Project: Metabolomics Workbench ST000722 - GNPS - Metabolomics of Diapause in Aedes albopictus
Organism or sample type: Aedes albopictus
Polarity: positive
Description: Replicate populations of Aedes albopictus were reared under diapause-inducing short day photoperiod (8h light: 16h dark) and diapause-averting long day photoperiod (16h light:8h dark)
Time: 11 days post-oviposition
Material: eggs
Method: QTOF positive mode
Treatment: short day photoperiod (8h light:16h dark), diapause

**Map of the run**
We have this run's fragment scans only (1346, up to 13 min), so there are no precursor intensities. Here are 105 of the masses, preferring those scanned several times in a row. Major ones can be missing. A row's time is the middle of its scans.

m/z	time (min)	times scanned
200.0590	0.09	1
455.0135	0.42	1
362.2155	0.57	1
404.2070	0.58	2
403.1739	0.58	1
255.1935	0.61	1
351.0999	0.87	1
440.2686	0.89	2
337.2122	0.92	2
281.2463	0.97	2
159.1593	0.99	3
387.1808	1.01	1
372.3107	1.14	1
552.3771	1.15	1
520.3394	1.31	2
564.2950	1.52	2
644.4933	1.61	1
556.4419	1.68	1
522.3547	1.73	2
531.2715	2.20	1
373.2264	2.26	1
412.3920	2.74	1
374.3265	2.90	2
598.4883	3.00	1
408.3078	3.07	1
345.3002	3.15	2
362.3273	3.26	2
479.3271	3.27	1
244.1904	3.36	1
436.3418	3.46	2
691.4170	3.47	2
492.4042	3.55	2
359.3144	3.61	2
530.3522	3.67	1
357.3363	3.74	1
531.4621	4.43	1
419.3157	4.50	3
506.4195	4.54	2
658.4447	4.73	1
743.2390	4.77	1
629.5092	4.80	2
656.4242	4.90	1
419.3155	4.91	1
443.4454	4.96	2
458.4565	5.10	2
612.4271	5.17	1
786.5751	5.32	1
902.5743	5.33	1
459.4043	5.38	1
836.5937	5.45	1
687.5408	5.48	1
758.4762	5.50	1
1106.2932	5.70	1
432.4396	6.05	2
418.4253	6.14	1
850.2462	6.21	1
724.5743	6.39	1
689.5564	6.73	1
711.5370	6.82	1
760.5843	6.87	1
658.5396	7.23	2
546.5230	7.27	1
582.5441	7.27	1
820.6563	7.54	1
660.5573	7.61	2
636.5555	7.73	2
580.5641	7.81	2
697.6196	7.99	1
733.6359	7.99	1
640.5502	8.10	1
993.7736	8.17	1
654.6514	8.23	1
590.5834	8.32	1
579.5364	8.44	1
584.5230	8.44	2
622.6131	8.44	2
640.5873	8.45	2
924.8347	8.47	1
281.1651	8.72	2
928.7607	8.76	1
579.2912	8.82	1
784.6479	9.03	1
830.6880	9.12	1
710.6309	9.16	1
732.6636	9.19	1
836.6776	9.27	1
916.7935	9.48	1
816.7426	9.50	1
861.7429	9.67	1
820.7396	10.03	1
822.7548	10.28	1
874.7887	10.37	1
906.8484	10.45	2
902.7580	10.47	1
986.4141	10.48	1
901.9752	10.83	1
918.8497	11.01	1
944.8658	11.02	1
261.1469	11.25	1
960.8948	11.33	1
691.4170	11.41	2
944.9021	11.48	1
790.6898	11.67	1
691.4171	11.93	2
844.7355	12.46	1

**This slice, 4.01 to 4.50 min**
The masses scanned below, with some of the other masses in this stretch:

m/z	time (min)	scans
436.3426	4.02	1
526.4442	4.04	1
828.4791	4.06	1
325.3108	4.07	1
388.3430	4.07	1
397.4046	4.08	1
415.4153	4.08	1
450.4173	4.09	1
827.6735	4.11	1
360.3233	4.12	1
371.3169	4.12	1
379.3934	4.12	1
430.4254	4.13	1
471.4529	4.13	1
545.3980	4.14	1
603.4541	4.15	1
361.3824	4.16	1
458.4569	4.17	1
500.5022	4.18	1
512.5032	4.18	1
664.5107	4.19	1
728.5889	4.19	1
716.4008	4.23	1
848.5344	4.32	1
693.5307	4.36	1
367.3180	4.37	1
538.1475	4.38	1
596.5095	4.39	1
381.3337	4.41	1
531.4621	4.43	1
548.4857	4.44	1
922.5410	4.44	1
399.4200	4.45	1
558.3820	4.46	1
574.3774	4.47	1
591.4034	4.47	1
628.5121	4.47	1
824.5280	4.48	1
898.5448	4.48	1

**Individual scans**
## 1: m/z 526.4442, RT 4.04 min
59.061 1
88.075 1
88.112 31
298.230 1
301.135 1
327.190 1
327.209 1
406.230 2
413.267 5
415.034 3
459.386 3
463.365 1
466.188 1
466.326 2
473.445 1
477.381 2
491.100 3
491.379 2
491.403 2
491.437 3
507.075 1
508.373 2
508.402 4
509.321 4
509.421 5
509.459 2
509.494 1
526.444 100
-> Low-mass fragments fit 88.112 C5H14N+. Formula candidates: C31H60NO5+ 0.18. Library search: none.

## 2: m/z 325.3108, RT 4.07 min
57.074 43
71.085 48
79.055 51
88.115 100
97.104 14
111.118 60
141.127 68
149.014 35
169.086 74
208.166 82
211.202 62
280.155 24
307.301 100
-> Best ion formula, uncertain: C21H41O2+. A better scan would help confirm this.

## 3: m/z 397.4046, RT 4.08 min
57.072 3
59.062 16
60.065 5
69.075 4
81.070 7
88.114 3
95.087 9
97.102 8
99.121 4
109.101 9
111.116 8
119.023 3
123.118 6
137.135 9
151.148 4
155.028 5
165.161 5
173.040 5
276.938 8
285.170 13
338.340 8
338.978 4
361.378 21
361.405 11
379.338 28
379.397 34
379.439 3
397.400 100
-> Low-mass fragments fit 151.148 C11H19+, 111.116 C8H15+, 109.101 C8H13+, 81.070 C6H9+. No formula scored well. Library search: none.

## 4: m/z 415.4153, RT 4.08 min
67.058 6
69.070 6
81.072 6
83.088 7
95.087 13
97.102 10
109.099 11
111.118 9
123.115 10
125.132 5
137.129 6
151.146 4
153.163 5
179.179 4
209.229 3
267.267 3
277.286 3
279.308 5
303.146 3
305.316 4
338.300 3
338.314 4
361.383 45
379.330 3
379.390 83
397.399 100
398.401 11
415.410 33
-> Best ion formula, uncertain: C26H55O3+. This ion alone may not settle the call.

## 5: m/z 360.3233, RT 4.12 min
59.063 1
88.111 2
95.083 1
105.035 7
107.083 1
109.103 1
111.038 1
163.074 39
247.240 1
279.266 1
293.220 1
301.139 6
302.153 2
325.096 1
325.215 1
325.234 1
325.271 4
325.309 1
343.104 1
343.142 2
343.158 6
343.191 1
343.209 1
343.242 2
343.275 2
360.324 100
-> Best ion formula, uncertain: C22H43NNaO+. This ion alone may not settle the call.

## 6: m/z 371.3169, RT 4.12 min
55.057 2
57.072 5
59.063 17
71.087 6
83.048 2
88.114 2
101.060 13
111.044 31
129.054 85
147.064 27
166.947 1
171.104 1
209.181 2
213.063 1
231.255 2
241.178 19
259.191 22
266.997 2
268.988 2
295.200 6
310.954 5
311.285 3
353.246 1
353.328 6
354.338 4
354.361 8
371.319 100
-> Formula candidates: C22H43O4+ 0.70. If right, neutral C22H42O4, [M+H]+. Assuming C22H43O4+: assigned product ions: 259.191 C14H27O4+, 147.064 C6H11O4+, 129.054 C6H9O3+, 111.044 C6H7O2+, 101.060 C5H9O2+. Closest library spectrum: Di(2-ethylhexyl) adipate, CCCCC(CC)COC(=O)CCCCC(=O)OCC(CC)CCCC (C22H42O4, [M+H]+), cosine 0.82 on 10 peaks; too weak to name it.

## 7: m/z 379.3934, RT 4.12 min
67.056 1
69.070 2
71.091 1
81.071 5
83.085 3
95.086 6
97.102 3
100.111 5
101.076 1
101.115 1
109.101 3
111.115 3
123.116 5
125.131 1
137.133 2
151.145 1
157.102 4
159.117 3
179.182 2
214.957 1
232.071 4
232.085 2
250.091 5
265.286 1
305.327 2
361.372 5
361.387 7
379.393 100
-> Best ion formula, uncertain: C26H51O+. This ion alone may not settle the call.

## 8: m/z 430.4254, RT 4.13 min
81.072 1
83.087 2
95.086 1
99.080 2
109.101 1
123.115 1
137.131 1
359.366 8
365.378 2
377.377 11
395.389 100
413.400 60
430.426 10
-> The ion is C26H56NO3+. Confidence 1.00.
Peaks: m/z 359.366 C26H47+ | m/z 377.377 C26H49O+ | m/z 395.389 C26H51O2+ | m/z 413.400 C26H53O3+ | m/z 430.426 C26H56NO3+ precursor

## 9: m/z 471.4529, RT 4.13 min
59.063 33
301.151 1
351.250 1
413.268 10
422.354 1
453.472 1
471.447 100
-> The ion is C28H59N2O3+. This ion alone may not settle the call.

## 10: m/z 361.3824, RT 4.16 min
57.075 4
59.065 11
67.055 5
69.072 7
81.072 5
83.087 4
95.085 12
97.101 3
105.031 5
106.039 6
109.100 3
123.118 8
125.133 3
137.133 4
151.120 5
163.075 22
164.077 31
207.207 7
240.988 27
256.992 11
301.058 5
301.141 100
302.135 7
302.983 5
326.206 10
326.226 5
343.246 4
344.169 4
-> Low-mass fragments fit 106.039 C5H4N3+, 95.085 C7H11+. No formula scored well. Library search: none.

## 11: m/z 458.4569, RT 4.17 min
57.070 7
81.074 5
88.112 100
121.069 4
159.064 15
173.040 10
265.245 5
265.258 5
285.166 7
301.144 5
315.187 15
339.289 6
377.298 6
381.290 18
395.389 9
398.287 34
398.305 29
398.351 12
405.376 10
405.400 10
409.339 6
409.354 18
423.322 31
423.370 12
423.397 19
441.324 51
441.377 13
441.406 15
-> Best ion formula, uncertain: C28H60NO3+.

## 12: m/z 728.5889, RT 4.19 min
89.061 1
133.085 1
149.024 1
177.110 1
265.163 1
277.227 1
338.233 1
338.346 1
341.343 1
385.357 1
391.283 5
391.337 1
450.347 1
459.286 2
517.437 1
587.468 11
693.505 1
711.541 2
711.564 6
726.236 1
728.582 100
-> Losses from the precursor: NH3 to 711.564. Formula candidates: C44H78N3O5+ 0.14. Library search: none.

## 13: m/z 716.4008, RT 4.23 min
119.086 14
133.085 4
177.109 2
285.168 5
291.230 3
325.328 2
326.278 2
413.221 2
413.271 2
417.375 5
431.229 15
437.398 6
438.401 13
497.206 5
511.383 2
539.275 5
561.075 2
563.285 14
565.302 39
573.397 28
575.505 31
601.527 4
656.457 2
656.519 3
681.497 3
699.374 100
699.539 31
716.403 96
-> Losses from the precursor: NH3 to 699.374. Low-mass fragments fit 119.086 C9H11+. No formula scored well. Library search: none.

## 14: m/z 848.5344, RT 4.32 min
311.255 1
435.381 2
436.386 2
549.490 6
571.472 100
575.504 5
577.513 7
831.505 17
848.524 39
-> Ion C43H79NO13P+, likely [M+NH4]+ of C43H75O13P; structure open. Confidence 0.99.
Peaks: m/z 571.472 C37H63O4+ | m/z 575.504 C37H67O4+ | m/z 831.505 C43H76O13P+ | m/z 848.524 C43H79NO13P+ precursor

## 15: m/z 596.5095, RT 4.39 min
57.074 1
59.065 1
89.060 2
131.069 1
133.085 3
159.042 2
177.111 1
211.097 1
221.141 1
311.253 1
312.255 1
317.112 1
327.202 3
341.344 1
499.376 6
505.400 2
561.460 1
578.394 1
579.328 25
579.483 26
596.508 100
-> Losses from the precursor: NH3 to 579.483. Low-mass fragments fit 89.060 C4H9O2+. No formula scored well. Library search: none.

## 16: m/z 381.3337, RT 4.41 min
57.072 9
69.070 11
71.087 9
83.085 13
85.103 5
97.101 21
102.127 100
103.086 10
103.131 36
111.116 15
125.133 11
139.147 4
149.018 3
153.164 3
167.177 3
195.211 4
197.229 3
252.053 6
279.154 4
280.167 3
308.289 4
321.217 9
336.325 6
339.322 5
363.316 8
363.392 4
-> Low-mass fragments fit 125.133 C9H17+, 111.116 C8H15+, 103.086 C4H11N2O+, 102.127 C6H16N+, 97.101 C7H13+, 83.085 C6H11+, 69.070 C5H9+. No formula scored well. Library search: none.

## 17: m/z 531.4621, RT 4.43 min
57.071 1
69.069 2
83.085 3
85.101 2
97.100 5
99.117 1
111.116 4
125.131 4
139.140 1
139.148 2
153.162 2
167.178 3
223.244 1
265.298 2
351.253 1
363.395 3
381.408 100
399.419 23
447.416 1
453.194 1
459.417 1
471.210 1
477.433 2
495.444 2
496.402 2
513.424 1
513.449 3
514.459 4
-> The ion is best explained as C31H63O6+.
Peaks: m/z 97.100 C7H13+ | m/z 381.408 C26H53O+ | m/z 399.419 C26H55O2+

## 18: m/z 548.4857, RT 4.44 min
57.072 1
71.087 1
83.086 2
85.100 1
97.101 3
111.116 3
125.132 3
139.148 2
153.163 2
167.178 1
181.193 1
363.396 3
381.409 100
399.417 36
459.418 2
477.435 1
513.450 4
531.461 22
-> Formula candidates: C31H66NO6+ 0.59. If right, neutral C31H62O6, [M+NH4]+. Assuming C31H66NO6+: assigned ions: 531.461 C31H63O6+, 513.450 C31H61O5+, 399.417 C26H55O2+, 381.409 C26H53O+. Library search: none.

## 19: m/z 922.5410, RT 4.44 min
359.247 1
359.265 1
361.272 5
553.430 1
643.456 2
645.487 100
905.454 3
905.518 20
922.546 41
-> [M+NH4]+ of PI 40:9, C49H77O13P (rule-based lipid annotation).
Peaks: m/z 361.272 C23H37O3+ | m/z 905.518 C49H78O13P+ | m/z 922.546 C49H81NO13P+ precursor

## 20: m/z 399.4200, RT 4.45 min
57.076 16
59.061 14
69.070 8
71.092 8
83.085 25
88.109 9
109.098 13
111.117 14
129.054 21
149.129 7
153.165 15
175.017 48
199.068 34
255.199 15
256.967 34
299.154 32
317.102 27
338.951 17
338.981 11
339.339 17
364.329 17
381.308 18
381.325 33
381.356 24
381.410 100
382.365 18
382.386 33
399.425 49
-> Best ion formula, uncertain: C26H55O2+.

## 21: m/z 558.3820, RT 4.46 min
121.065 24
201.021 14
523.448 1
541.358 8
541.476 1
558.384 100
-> Best ion formula, uncertain: C30H56NO6S+. Confidence 0.73.
Peaks: m/z 121.065 C8H9O+ | m/z 201.021 C8H9O4S+ | m/z 541.358 C30H53O6S+ | m/z 558.384 C30H56NO6S+ precursor

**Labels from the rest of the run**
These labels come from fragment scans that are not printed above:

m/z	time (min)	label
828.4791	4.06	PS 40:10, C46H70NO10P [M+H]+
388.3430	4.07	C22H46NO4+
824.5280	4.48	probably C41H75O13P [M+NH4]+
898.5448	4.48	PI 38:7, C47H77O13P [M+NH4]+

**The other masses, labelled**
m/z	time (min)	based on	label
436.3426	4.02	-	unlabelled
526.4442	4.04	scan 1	unlabelled
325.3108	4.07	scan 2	tentatively C21H41O2+
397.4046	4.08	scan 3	unlabelled
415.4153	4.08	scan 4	tentatively C26H55O3+
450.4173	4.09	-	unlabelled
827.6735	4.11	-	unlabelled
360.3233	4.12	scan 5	tentatively C22H43NNaO+
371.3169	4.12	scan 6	unlabelled
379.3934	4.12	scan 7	tentatively C26H51O+
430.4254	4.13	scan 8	C26H56NO3+
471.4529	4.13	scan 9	probably C28H59N2O3+
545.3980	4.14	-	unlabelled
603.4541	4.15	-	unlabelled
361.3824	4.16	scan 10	unlabelled
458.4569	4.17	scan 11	tentatively C28H60NO3+
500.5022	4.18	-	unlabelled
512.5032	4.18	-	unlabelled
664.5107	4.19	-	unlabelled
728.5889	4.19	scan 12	unlabelled
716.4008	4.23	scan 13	unlabelled
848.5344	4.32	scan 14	probably C43H75O13P [M+NH4]+
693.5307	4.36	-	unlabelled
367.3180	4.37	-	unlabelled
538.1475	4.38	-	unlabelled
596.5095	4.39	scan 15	unlabelled
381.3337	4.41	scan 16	unlabelled
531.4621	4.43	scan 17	C31H63O6+
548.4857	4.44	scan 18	unlabelled
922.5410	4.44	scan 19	PI 40:9, C49H77O13P [M+NH4]+
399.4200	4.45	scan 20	tentatively C26H55O2+
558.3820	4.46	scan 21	tentatively C30H56NO6S+
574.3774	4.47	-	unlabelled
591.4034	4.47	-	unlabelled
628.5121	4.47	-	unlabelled